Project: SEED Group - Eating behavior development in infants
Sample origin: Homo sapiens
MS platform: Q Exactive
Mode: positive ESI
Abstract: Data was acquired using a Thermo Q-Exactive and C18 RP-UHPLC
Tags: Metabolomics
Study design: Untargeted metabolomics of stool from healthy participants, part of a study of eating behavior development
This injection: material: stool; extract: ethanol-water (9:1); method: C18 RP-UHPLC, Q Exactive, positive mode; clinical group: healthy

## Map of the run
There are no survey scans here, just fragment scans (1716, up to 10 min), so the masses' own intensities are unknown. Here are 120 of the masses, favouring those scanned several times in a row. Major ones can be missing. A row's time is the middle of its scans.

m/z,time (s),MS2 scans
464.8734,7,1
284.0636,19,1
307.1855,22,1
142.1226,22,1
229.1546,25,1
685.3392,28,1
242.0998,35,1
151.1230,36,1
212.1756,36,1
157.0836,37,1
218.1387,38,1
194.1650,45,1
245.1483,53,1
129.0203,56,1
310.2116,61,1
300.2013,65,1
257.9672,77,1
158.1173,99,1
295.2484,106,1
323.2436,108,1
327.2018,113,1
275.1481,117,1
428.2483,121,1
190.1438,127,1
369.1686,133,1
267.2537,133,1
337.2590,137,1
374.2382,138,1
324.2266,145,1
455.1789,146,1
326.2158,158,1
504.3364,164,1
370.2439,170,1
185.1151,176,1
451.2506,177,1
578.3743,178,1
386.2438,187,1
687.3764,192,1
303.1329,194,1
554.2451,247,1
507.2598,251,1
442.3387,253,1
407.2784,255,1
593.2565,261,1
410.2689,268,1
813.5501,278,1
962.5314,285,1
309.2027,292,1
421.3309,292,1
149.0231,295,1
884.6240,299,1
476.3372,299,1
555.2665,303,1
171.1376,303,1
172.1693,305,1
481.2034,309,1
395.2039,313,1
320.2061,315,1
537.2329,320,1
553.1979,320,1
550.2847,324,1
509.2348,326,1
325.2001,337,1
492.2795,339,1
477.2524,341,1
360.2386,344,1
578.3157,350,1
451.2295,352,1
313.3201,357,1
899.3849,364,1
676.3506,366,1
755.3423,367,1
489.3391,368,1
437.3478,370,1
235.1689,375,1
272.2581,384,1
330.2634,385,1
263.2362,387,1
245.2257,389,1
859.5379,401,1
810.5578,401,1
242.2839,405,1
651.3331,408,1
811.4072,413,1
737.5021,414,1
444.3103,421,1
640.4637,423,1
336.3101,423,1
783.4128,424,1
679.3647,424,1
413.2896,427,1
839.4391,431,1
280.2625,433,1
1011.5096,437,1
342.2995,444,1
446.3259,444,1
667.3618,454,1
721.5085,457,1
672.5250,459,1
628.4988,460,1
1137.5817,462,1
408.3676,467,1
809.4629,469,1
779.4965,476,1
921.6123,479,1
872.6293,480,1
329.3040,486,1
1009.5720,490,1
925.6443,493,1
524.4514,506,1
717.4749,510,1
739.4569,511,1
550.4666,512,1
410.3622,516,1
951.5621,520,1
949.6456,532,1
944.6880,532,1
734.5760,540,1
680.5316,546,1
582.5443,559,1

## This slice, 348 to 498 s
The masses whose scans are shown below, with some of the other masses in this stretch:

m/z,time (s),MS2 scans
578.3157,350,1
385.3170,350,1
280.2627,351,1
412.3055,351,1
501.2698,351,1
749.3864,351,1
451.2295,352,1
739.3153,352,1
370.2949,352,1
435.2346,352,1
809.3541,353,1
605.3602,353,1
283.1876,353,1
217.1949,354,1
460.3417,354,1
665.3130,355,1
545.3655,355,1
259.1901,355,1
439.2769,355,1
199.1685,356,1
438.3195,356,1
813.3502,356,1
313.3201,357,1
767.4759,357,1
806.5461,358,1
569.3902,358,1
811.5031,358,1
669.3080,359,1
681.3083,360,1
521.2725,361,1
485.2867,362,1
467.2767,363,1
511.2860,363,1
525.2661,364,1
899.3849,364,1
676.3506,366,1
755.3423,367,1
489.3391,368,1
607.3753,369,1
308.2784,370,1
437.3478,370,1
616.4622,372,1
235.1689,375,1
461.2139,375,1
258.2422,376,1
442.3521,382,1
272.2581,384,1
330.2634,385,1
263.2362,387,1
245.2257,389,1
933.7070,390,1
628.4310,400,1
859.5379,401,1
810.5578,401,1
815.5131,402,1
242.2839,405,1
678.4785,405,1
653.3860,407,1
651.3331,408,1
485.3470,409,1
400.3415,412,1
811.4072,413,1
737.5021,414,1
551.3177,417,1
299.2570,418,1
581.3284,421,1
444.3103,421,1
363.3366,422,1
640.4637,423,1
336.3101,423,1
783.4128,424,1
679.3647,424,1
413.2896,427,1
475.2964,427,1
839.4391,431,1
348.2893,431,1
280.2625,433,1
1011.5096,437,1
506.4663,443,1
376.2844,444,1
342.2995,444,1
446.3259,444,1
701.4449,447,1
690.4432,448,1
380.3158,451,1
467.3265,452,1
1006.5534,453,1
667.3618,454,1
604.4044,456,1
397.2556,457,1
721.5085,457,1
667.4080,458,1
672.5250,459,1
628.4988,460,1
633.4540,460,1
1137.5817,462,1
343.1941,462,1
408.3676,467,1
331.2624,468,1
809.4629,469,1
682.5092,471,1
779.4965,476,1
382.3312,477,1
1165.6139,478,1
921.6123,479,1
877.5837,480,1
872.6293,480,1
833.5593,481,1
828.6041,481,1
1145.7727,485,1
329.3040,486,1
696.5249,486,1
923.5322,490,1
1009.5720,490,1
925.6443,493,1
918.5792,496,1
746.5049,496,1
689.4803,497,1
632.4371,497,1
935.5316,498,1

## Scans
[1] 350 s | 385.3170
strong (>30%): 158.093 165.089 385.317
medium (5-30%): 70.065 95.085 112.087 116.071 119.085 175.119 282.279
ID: Likely C14:0 N-Acyl Arginine, CCCCCCCCCCCCCC(=O)NC(CCCN=C(N)N)C(=O)O or a close isomer (C20H40N4O3, [M+H]+). Estimated probability 0.83. Likely class: Carboxylic acids and derivatives.
Assigned peaks: 70.065 C4H8N+; 95.085 C7H11+; 112.087 C5H10N3+; 116.071 C5H10NO2+; 119.085 C9H11+; 158.093 C6H12N3O2+; 165.089 C8H11N3O+•; 175.119 C6H15N4O2+; 282.279 C18H36NO+; 385.317 C20H41N4O3+ precursor
Candidates for C20H40N4O3 [M+H]+, with the chance of each: C14:0 N-Acyl Arginine, CCCCCCCCCCCCCC(=O)NC(CCCN=C(N)N)C(=O)O: 34%; none of these: 66%

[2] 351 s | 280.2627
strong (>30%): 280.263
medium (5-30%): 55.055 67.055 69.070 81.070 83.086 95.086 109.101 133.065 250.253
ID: Ion formula C18H34NO+; adduct and structure open. Estimated probability 0.99.
Assigned peaks: 55.055 C4H7+; 67.055 C5H7+; 69.070 C5H9+; 81.070 C6H9+; 83.086 C6H11+; 95.086 C7H11+; 109.101 C8H13+; 250.253 C17H32N+ (CH2O lost); 280.263 C18H34NO+ precursor

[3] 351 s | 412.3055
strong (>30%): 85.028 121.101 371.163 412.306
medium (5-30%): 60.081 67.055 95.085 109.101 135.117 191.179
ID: Fragments are those of a acylcarnitine. Mass fits CAR 16:2;O, C23H41NO5, as [M+H]+. Only the carbons, unsaturation and extra oxygens of the chain are known.
Assigned peaks: 60.081 C3H10N+; 67.055 C5H7+; 85.028 C4H5O2+; 95.085 C7H11+; 109.101 C8H13+; 135.117 C10H15+; 191.179 C14H23+; 412.306 C23H42NO5+ precursor

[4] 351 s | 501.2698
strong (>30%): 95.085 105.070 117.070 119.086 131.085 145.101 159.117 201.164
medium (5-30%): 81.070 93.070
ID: Best ion formula, uncertain: C25H41O10+. Estimated probability 0.59.
Assigned peaks: 81.070 C6H9+; 93.070 C7H9+; 95.085 C7H11+; 105.070 C8H9+; 117.070 C9H9+; 119.086 C9H11+; 131.085 C10H11+; 145.101 C11H13+; 159.117 C12H15+; 201.164 C15H21+

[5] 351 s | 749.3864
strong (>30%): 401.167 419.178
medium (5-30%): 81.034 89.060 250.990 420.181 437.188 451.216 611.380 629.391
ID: By mass alone: 89.060 C4H9O2+, 81.034 C5H5O+. No formula scored well. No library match.

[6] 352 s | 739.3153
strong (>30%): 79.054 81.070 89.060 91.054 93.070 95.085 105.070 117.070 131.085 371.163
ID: Ranked ion formulas (unconfirmed): C36H51O16+, score 0.80. If right, neutral C36H50O16, [M+H]+. Under C36H51O16+: fragment formulas: 371.163 C25H23O3+, 131.085 C10H11+, 117.070 C9H9+, 105.070 C8H9+, 95.085 C7H11+, 93.070 C7H9+, 91.054 C7H7+, 89.060 C4H9O2+, 81.070 C6H9+, 79.054 C6H7+. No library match.

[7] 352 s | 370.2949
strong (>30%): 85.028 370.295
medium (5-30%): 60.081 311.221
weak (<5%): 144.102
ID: Likely formula C21H40NO4 ([M]+, ion C21H40NO4+). Estimated probability 0.89. Likely class: Fatty Acyls.
Assigned peaks: 60.081 C3H10N+; 85.028 C4H5O2+; 311.221 C18H31O4+ (C3H9N lost); 370.295 C21H40NO4+ precursor

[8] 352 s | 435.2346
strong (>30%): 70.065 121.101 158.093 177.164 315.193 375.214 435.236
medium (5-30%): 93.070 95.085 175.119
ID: Neutral losses: C2H4O2 to 375.214. By mass alone: 95.085 C7H11+, 93.070 C7H9+, 70.065 C4H8N+. Often a marker: 70.065 (proline immonium); isomers are possible. No formula scored well. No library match.

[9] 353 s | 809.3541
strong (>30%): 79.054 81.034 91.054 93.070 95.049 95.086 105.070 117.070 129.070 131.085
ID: By mass alone: 131.085 C10H11+, 129.070 C10H9+, 117.070 C9H9+, 105.070 C8H9+, 95.086 C7H11+, 95.049 C6H7O+, 93.070 C7H9+, 91.054 C7H7+, 81.034 C5H5O+, 79.054 C6H7+. Often a marker: 91.054 (benzyl or tropylium); isomers are possible. No formula scored well. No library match.

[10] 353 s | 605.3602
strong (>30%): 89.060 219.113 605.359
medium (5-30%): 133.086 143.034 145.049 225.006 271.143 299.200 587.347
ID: By mass alone: 89.060 C4H9O2+. Often a marker: 89.060 (polyethylene glycol unit); isomers are possible. No formula scored well. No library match.

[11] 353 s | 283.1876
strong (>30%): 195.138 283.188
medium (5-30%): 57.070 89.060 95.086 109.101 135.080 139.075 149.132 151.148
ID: Likely formula C14H28O4 ([M+Na]+, ion C14H28NaO4+). Estimated probability 0.88.
Assigned peaks: 57.070 C4H9+; 95.086 C7H11+; 109.101 C8H13+; 135.080 C9H11O+; 139.075 C8H11O2+; 149.132 C11H17+; 151.148 C11H19+; 195.138 C12H19O2+; 283.188 C14H28NaO4+ precursor

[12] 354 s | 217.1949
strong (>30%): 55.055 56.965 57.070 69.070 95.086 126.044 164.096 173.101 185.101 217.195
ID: Best ion formula, uncertain: C16H25+.

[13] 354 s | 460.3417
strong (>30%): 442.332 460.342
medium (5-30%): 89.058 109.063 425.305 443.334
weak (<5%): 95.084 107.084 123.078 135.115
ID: Neutral losses: H2O to 442.332, H2O + NH3 to 425.305. No formula scored well. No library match.

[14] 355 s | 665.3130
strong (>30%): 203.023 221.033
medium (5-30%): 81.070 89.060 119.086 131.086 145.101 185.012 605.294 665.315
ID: Likely formula C32H50O13 ([M+Na]+, ion C32H50NaO13+). This ion alone may not settle the call. Estimated probability 0.88.
Assigned peaks: 81.070 C6H9+; 89.060 C4H9O2+; 119.086 C9H11+; 131.086 C10H11+; 145.101 C11H13+; 605.294 C30H46NaO11+ (C2H4O2 lost); 665.315 C32H50NaO13+ precursor

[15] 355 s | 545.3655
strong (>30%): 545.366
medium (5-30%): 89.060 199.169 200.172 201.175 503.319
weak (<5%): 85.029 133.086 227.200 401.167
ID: Best ion formula, uncertain: C27H54NaO9+. Estimated probability 0.56.
Assigned peaks: 85.029 C4H5O2+; 89.060 C4H9O2+; 199.169 C12H23O2+; 227.200 C14H27O2+; 503.319 C24H48NaO9+ (C3H6 lost); 545.366 C27H54NaO9+ precursor
Candidates for C27H54O9 [M+Na]+, with the chance of each: CCCCCCCCCC(=O)OCCOCCOCCOCCOCCOCCOCCOC(C)C: 29%; CCCCCCCCCCCC(=O)OCCOCCOCCOCCOCCOCCOCCOC: 9%; heptacos-1-ene-4,6,8,10,12,14,16,18,24-nonol, C=CCC(O)CC(O)CC(O)CC(O)CC(O)CC(O)CC(O)CC(O)CCCCCC(O)CCC: 4%; none of these: 58%

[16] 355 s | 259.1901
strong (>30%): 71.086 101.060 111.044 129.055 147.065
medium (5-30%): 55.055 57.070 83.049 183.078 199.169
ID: Likely Mono(2-ethylhexyl) adipate, CCCCC(CC)COC(=O)CCCCC(=O)O or a close isomer (C14H26O4, [M+H]+). Estimated probability 0.81. Likely class: Fatty Acyls.
Assigned peaks: 55.055 C4H7+; 57.070 C4H9+; 71.086 C5H11+; 83.049 C5H7O+; 101.060 C5H9O2+; 111.044 C6H7O2+; 129.055 C6H9O3+; 147.065 C6H11O4+; 199.169 C12H23O2+ (C2H4O2 lost)
Candidates for C14H26O4 [M+H]+, with the chance of each: Mono(2-ethylhexyl) adipate, CCCCC(CC)COC(=O)CCCCC(=O)O: 40%; Diisobutyl adipate, CC(C)COC(=O)CCCCC(=O)OCC(C)C: 4%; none of these: 56%

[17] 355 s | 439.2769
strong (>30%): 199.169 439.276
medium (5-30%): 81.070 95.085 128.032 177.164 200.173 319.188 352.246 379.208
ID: Likely formula C21H40N2O6 ([M+Na]+, ion C21H40N2NaO6+). Estimated probability 0.89.
Assigned peaks: 81.070 C6H9+; 95.085 C7H11+; 128.032 C3H7NNaO3+; 177.164 C13H21+; 199.169 C12H23O2+; 319.188 C17H28NaO4+; 352.246 C18H35NNaO4+ (C3H5NO2 lost); 379.208 C19H32NaO6+ (C2H8N2 lost); 439.276 C21H40N2NaO6+ precursor
Candidates for C21H40N2O6 [M+Na]+, with the chance of each: CCCCCCCCCCCCCC(O)CC(=O)NCC(=O)NC(CO)C(=O)O (in silico): 8%; CC(C)CCCCCCCCCCC(O)CC(=O)NCC(=O)NC(CO)C(=O)O (in silico): 5%; none of these: 87%

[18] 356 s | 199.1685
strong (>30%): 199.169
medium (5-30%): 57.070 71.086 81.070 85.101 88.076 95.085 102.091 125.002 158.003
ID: Ion formula C12H23O2+; adduct and structure open. Estimated probability 0.92.
Assigned peaks: 57.070 C4H9+; 71.086 C5H11+; 81.070 C6H9+; 85.101 C6H13+; 95.085 C7H11+; 199.169 C12H23O2+ precursor

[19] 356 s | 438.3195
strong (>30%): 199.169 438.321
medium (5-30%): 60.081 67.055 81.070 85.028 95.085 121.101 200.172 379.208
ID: Likely formula C25H40O5 ([M+NH4]+, ion C25H44NO5+). A better scan would help confirm this. Estimated probability 0.78.
Assigned peaks: 67.055 C5H7+; 81.070 C6H9+; 85.028 C4H5O2+; 95.085 C7H11+; 199.169 C12H23O2+; 438.321 C25H44NO5+ precursor

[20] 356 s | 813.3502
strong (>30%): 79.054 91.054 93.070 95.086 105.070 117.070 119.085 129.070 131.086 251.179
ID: By mass alone: 131.086 C10H11+, 129.070 C10H9+, 119.085 C9H11+, 117.070 C9H9+, 105.070 C8H9+, 95.086 C7H11+, 93.070 C7H9+, 91.054 C7H7+, 79.054 C6H7+. Often a marker: 91.054 (benzyl or tropylium); isomers are possible. No formula scored well. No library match.

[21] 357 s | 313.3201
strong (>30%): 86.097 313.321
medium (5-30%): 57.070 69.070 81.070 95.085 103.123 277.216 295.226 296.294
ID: Likely formula C19H40N2O ([M+H]+, ion C19H41N2O+). Estimated probability 0.97. Likely class: Fatty Acyls.
Assigned peaks: 57.070 C4H9+; 69.070 C5H9+; 81.070 C6H9+; 86.097 C5H12N+; 95.085 C7H11+; 103.123 C5H15N2+; 296.294 C19H38NO+ (NH3 lost); 313.321 C19H41N2O+ precursor

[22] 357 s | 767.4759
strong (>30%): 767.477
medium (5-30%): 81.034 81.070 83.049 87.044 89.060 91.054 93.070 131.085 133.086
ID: Best ion formula, uncertain: C36H72NaO15+. This ion alone may not settle the call. Estimated probability 0.70.
Assigned peaks: 81.034 C5H5O+; 81.070 C6H9+; 83.049 C5H7O+; 87.044 C4H7O2+; 89.060 C4H9O2+; 91.054 C7H7+; 93.070 C7H9+; 131.085 C10H11+; 767.477 C36H72NaO15+ precursor

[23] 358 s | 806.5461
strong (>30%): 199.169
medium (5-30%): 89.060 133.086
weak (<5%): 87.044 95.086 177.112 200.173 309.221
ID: [M+NH4]+ of C38H76O16, probably CCCCCCCCCC(=O)OCCOCCOCCOCCOCCOCCOCCOCCOCCOCCOCCOCCOCCOCCO. Estimated probability 0.72. Likely class: Fatty Acyls.
Assigned peaks: 87.044 C4H7O2+; 89.060 C4H9O2+ from *CCOCCO; 199.169 C12H23O2+ from *CCOC(=O)CCCCCCCCC; 309.221 C22H29O+
Candidates for C38H76O16 [M+NH4]+, with the chance of each: CCCCCCCCCC(=O)OCCOCCOCCOCCOCCOCCOCCOCCOCCOCCOCCOCCOCCOCCO: 72%; none of these: 28%

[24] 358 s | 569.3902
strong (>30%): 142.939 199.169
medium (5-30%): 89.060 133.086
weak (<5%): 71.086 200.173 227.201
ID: [M+H]+ of C28H56O11; best candidate, uncertain: CCCCCCCCCC(=O)OCCOCCOCCOCCOCCOCCOCCOCCOCCO. Estimated probability 0.59.
Assigned peaks: 89.060 C4H9O2+; 199.169 C12H23O2+
Candidates for C28H56O11 [M+H]+, with the chance of each: CCCCCCCCCC(=O)OCCOCCOCCOCCOCCOCCOCCOCCOCCO: 59%; none of these: 41%

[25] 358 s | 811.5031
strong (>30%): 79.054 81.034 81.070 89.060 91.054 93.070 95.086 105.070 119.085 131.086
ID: Elutes with scan 23, and together they fit one molecule, C38H76O16, as [M+NH4]+ there and [M+Na]+ here. [M+Na]+ of C38H76O16; best candidate, uncertain: CCCCCCCCCC(=O)OCCOCCOCCOCCOCCOCCOCCOCCOCCOCCOCCOCCOCCOCCO. Estimated probability 0.68. Likely class: Fatty Acyls. This ion alone may not settle the call.
Assigned peaks: 79.054 C6H7+; 81.034 C5H5O+; 81.070 C6H9+; 89.060 C4H9O2+; 91.054 C7H7+; 93.070 C7H9+; 95.086 C7H11+; 105.070 C8H9+; 119.085 C9H11+; 131.086 C10H11+

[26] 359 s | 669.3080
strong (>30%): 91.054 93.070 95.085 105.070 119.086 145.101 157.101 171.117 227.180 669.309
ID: By mass alone: 171.117 C13H15+, 157.101 C12H13+, 145.101 C11H13+, 119.086 C9H11+, 105.070 C8H9+, 95.085 C7H11+, 93.070 C7H9+, 91.054 C7H7+. Often a marker: 91.054 (benzyl or tropylium); isomers are possible. Ranked ion formulas (unconfirmed): C28H49N2O16+, score 0.17. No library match.

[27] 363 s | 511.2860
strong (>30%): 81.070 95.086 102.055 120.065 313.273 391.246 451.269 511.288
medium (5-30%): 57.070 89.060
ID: By mass alone: 120.065 C4H10NO3+, 102.055 C4H8NO2+, 95.086 C7H11+, 89.060 C4H9O2+, 81.070 C6H9+, 57.070 C4H9+. Often a marker: 89.060 (polyethylene glycol unit); isomers are possible. No formula scored well. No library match.

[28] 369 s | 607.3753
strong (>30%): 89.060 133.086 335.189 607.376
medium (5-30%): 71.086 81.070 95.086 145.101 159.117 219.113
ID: By mass alone: 159.117 C12H15+, 145.101 C11H13+, 95.086 C7H11+, 89.060 C4H9O2+, 81.070 C6H9+, 71.086 C5H11+. Often a marker: 89.060 (polyethylene glycol unit); isomers are possible. No formula scored well. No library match.

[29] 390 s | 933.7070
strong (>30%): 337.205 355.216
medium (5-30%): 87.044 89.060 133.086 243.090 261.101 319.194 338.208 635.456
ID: By mass alone: 89.060 C4H9O2+, 87.044 C4H7O2+. Often a marker: 89.060 (polyethylene glycol unit); isomers are possible. No formula scored well. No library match.

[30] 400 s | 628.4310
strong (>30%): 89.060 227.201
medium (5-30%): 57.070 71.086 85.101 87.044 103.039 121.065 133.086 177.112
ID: By mass alone: 121.065 C8H9O+, 103.039 C4H7O3+, 89.060 C4H9O2+, 87.044 C4H7O2+, 85.101 C6H13+, 71.086 C5H11+, 57.070 C4H9+. Often a marker: 89.060 (polyethylene glycol unit); isomers are possible. Ranked ion formulas (unconfirmed): C34H63NO7P+, score 0.32; C32H64NNaO7P+, score 0.14. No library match.

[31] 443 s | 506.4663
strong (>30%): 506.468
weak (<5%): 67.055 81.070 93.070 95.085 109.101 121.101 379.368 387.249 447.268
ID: By mass alone: 109.101 C8H13+, 95.085 C7H11+, 93.070 C7H9+, 81.070 C6H9+, 67.055 C5H7+. No formula scored well. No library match.

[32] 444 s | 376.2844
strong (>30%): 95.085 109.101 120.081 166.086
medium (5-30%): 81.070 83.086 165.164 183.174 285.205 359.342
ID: Likely N-Tetradecanoylphenylalanine, CCCCCCCCCCCCCC(=O)NC(Cc1ccccc1)C(=O)O or a close isomer (C23H37NO3, [M+H]+). Estimated probability 0.77. Likely class: Carboxylic acids and derivatives.
Assigned peaks: 81.070 C6H9+; 83.086 C6H11+; 95.085 C7H11+; 109.101 C8H13+; 120.081 C8H10N+; 165.164 C12H21+; 166.086 C9H12NO2+; 183.174 C12H23O+
Candidates for C23H37NO3 [M+H]+, with the chance of each: N-Tetradecanoylphenylalanine, CCCCCCCCCCCCCC(=O)NC(Cc1ccccc1)C(=O)O: 21%; none of these: 79%

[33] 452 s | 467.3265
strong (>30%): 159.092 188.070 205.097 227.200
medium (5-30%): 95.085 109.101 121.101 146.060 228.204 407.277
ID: A weak lead: FA 18:2 amide of tryptophan, C29H42N2O3, [M+H]+. A better scan would help confirm this. Estimated probability 0.56.
Assigned peaks: 95.085 C7H11+; 109.101 C8H13+; 146.060 C9H8NO+; 159.092 C10H11N2+; 188.070 C11H10NO2+; 205.097 C11H13N2O2+; 227.200 C14H27O2+

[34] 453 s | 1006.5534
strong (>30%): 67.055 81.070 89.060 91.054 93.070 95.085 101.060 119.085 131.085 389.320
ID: Likely formula C49H80O20 ([M+NH4]+, ion C49H84NO20+). Estimated probability 0.74.
Assigned peaks: 67.055 C5H7+; 81.070 C6H9+; 89.060 C4H9O2+; 91.054 C7H7+; 93.070 C7H9+; 95.085 C7H11+; 101.060 C5H9O2+; 119.085 C9H11+; 131.085 C10H11+; 389.320 C29H41+

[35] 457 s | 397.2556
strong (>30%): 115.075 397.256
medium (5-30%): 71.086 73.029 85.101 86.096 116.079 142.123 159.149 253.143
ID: By mass alone: 159.149 C8H19N2O+, 142.123 C8H16NO+, 115.075 C6H11O2+, 86.096 C5H12N+, 85.101 C6H13+, 73.029 C3H5O2+, 71.086 C5H11+. Often a marker: 86.096 (leucine or isoleucine immonium); isomers are possible. Ranked ion formulas (unconfirmed): C18H33N6O4+, score 0.10. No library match.

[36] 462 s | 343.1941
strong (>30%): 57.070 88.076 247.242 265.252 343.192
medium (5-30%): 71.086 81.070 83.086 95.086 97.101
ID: By mass alone: 97.101 C7H13+, 95.086 C7H11+, 88.076 C4H10NO+, 83.086 C6H11+, 81.070 C6H9+, 71.086 C5H11+, 57.070 C4H9+. No formula scored well. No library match.

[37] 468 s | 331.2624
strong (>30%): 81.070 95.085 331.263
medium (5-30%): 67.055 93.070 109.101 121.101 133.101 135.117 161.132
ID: A weak lead: FA 22:4;O, C22H36O3, [M+H-H2O]+. Estimated probability 0.84.
Assigned peaks: 67.055 C5H7+; 81.070 C6H9+; 93.070 C7H9+; 95.085 C7H11+; 109.101 C8H13+; 135.117 C10H15+; 161.132 C12H17+; 331.263 C22H35O2+ precursor

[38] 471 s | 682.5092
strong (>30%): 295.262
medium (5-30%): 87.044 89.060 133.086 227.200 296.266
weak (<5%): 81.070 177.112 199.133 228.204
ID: By mass alone: 89.060 C4H9O2+, 87.044 C4H7O2+. Often a marker: 89.060 (polyethylene glycol unit); isomers are possible. Ranked ion formulas (unconfirmed): C35H72NO11+, score 0.43. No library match.

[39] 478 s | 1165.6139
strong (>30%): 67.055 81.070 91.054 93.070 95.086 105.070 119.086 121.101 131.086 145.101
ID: By mass alone: 145.101 C11H13+, 131.086 C10H11+, 119.086 C9H11+, 105.070 C8H9+, 95.086 C7H11+, 93.070 C7H9+, 91.054 C7H7+, 81.070 C6H9+, 67.055 C5H7+. Often a marker: 91.054 (benzyl or tropylium); isomers are possible. No formula scored well. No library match.

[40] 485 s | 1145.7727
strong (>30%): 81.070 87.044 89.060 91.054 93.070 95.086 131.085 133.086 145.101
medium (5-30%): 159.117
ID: By mass alone: 159.117 C12H15+, 145.101 C11H13+, 131.085 C10H11+, 95.086 C7H11+, 93.070 C7H9+, 91.054 C7H7+, 89.060 C4H9O2+, 87.044 C4H7O2+, 81.070 C6H9+. Often a marker: 91.054 (benzyl or tropylium), 89.060 (polyethylene glycol unit); isomers are possible. No formula scored well. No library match.

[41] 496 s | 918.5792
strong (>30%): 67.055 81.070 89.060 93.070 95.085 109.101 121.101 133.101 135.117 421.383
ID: By mass alone: 135.117 C10H15+, 109.101 C8H13+, 95.085 C7H11+, 93.070 C7H9+, 89.060 C4H9O2+, 81.070 C6H9+, 67.055 C5H7+. Often a marker: 89.060 (polyethylene glycol unit); isomers are possible. No formula scored well. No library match.

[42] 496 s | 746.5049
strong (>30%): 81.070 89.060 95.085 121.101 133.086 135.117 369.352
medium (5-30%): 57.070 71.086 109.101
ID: By mass alone: 135.117 C10H15+, 109.101 C8H13+, 95.085 C7H11+, 89.060 C4H9O2+, 81.070 C6H9+, 71.086 C5H11+, 57.070 C4H9+. Often a marker: 89.060 (polyethylene glycol unit); isomers are possible. Ranked ion formulas (unconfirmed): C39H72NO12+, score 0.45. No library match.

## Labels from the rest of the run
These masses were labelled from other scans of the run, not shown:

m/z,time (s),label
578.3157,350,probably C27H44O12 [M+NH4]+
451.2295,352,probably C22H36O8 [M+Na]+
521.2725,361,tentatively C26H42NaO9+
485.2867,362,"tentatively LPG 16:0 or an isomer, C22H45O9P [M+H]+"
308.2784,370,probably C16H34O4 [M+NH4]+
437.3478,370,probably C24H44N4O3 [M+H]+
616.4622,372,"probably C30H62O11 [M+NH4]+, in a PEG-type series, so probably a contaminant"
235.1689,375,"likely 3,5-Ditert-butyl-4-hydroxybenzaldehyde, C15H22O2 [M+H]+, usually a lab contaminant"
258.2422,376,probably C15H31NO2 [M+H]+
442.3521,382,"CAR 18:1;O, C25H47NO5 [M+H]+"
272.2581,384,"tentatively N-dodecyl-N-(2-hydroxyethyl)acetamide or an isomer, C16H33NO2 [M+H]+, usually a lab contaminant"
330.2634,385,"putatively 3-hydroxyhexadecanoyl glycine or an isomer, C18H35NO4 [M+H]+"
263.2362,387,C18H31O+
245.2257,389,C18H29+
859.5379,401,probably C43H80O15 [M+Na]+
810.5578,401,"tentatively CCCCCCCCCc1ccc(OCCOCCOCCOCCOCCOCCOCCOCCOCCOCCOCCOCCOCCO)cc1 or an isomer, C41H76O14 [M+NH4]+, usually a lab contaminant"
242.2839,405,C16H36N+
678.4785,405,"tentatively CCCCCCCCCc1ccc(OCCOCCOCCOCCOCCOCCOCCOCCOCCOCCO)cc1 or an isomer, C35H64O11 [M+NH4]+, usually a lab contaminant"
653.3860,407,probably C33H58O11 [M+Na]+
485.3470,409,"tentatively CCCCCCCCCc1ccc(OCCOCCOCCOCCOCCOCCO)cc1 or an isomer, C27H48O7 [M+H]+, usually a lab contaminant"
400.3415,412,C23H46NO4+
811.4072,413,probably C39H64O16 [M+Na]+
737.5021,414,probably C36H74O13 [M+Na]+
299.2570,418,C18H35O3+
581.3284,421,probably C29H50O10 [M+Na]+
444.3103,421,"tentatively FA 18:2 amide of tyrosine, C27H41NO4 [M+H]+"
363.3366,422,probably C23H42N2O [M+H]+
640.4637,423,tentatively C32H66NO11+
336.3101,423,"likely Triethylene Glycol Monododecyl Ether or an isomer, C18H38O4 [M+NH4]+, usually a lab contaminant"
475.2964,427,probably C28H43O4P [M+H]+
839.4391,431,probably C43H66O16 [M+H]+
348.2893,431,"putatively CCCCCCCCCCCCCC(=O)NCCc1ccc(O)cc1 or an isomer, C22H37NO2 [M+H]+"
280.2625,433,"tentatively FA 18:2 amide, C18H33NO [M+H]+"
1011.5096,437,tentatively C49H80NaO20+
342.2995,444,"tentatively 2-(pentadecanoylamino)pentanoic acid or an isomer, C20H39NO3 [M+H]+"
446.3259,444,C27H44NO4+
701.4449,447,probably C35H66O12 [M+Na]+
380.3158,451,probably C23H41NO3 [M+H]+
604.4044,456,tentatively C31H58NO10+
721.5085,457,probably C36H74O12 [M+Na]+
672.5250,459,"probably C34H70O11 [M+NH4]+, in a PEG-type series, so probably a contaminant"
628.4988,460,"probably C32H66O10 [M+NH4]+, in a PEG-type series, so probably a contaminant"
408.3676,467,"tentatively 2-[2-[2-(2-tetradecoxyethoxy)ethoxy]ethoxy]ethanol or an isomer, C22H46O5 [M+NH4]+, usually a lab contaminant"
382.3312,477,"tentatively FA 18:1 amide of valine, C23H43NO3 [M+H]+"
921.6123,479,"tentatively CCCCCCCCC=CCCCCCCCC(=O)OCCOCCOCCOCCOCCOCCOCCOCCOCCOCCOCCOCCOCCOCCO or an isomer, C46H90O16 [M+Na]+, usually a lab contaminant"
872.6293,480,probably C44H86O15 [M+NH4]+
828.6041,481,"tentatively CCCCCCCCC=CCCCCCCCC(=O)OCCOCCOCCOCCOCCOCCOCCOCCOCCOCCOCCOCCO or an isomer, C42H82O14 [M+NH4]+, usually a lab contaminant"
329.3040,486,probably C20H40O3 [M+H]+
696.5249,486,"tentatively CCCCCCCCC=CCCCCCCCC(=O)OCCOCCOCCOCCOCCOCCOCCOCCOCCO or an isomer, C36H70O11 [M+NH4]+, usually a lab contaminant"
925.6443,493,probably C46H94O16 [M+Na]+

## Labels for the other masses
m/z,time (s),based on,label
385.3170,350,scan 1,"likely C14:0 N-Acyl Arginine or an isomer, C20H40N4O3 [M+H]+"
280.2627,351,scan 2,C18H34NO+
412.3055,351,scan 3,"CAR 16:2;O, C23H41NO5 [M+H]+"
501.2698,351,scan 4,tentatively C25H41O10+
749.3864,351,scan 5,unknown
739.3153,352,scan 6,unknown
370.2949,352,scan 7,probably C21H40NO4 [M]+
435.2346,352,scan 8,unknown
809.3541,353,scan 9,unknown
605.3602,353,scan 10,unknown
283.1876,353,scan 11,probably C14H28O4 [M+Na]+
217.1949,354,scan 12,tentatively C16H25+
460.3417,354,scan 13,unknown
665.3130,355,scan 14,probably C32H50O13 [M+Na]+
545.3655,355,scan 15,tentatively C27H54NaO9+
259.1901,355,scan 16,"likely Mono(2-ethylhexyl) adipate or an isomer, C14H26O4 [M+H]+, usually a lab contaminant"
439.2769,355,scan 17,probably C21H40N2O6 [M+Na]+
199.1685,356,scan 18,C12H23O2+
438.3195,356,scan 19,probably C25H40O5 [M+NH4]+
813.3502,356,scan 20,unknown
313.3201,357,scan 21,probably C19H40N2O [M+H]+
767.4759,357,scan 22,tentatively C36H72NaO15+
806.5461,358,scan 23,"likely CCCCCCCCCC(=O)OCCOCCOCCOCCOCCOCCOCCOCCOCCOCCOCCOCCOCCOCCO, C38H76O16 [M+NH4]+, usually a lab contaminant"
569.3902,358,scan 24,"tentatively CCCCCCCCCC(=O)OCCOCCOCCOCCOCCOCCOCCOCCOCCO, C28H56O11 [M+H]+, usually a lab contaminant"
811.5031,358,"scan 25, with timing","probably [M+Na]+ of the molecule that gives 806.5461 (C38H76O16), usually a lab contaminant"
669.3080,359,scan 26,unknown
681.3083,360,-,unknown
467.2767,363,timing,probably [M+H-H2O]+ of the molecule that gives 485.2867 (tentatively LPG 16:0 or an isomer)
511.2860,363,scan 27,unknown
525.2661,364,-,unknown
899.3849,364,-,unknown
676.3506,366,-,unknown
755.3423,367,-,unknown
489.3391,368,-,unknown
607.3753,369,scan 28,unknown
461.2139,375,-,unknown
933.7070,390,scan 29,unknown
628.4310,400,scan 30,unknown
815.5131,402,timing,"probably [M+Na]+ of the molecule that gives 810.5578 (C41H76O14), usually a lab contaminant"
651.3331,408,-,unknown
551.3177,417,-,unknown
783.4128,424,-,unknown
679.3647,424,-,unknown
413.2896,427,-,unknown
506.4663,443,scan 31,unknown
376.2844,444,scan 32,"likely N-Tetradecanoylphenylalanine or an isomer, C23H37NO3 [M+H]+"
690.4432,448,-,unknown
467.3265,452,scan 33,"tentatively FA 18:2 amide of tryptophan, C29H42N2O3 [M+H]+"
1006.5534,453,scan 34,probably C49H80O20 [M+NH4]+
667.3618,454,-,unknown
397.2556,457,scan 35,unknown
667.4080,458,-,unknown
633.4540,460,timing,"probably [M+Na]+ of the molecule that gives 628.4988 (C32H66O10), in a PEG-type series, so probably a contaminant"
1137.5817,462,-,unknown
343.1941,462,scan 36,unknown
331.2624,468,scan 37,"tentatively FA 22:4;O, C22H36O3 [M+H-H2O]+"
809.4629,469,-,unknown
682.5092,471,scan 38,unknown
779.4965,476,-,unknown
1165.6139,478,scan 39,unknown
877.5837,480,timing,probably [M+Na]+ of the molecule that gives 872.6293 (C44H86O15)
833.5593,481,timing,"probably [M+Na]+ of the molecule that gives 828.6041 (C42H82O14), usually a lab contaminant"
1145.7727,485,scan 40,unknown
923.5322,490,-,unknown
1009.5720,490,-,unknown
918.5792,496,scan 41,unknown
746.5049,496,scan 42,unknown
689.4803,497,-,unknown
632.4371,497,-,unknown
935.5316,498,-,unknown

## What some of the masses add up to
- At 358 s, 2 masses probably come from one molecule, likely CCCCCCCCCC(=O)OCCOCCOCCOCCOCCOCCOCCOCCOCCOCCOCCOCCOCCOCCO (C38H76O16), usually a lab contaminant: 806.5461 [M+NH4]+ and 811.5031 [M+Na]+.
- At 362 s, 2 masses probably come from one molecule, tentatively LPG 16:0 or an isomer (C22H45O9P): 485.2867 [M+H]+ and 467.2767 [M+H-H2O]+.
- At 401 s, 2 masses probably come from one molecule, tentatively CCCCCCCCCc1ccc(OCCOCCOCCOCCOCCOCCOCCOCCOCCOCCOCCOCCOCCO)cc1 or an isomer (C41H76O14), usually a lab contaminant: 810.5578 [M+NH4]+ and 815.5131 [M+Na]+.
- At 460 s, 2 masses probably come from one molecule, C32H66O10, in a PEG-type series, so probably a contaminant: 628.4988 [M+NH4]+ and 633.4540 [M+Na]+.
- At 480 s, 2 masses probably come from one molecule, C44H86O15: 872.6293 [M+NH4]+ and 877.5837 [M+Na]+.
- At 481 s, 2 masses probably come from one molecule, tentatively CCCCCCCCC=CCCCCCCCC(=O)OCCOCCOCCOCCOCCOCCOCCOCCOCCOCCOCCOCCO or an isomer (C42H82O14), usually a lab contaminant: 828.6041 [M+NH4]+ and 833.5593 [M+Na]+.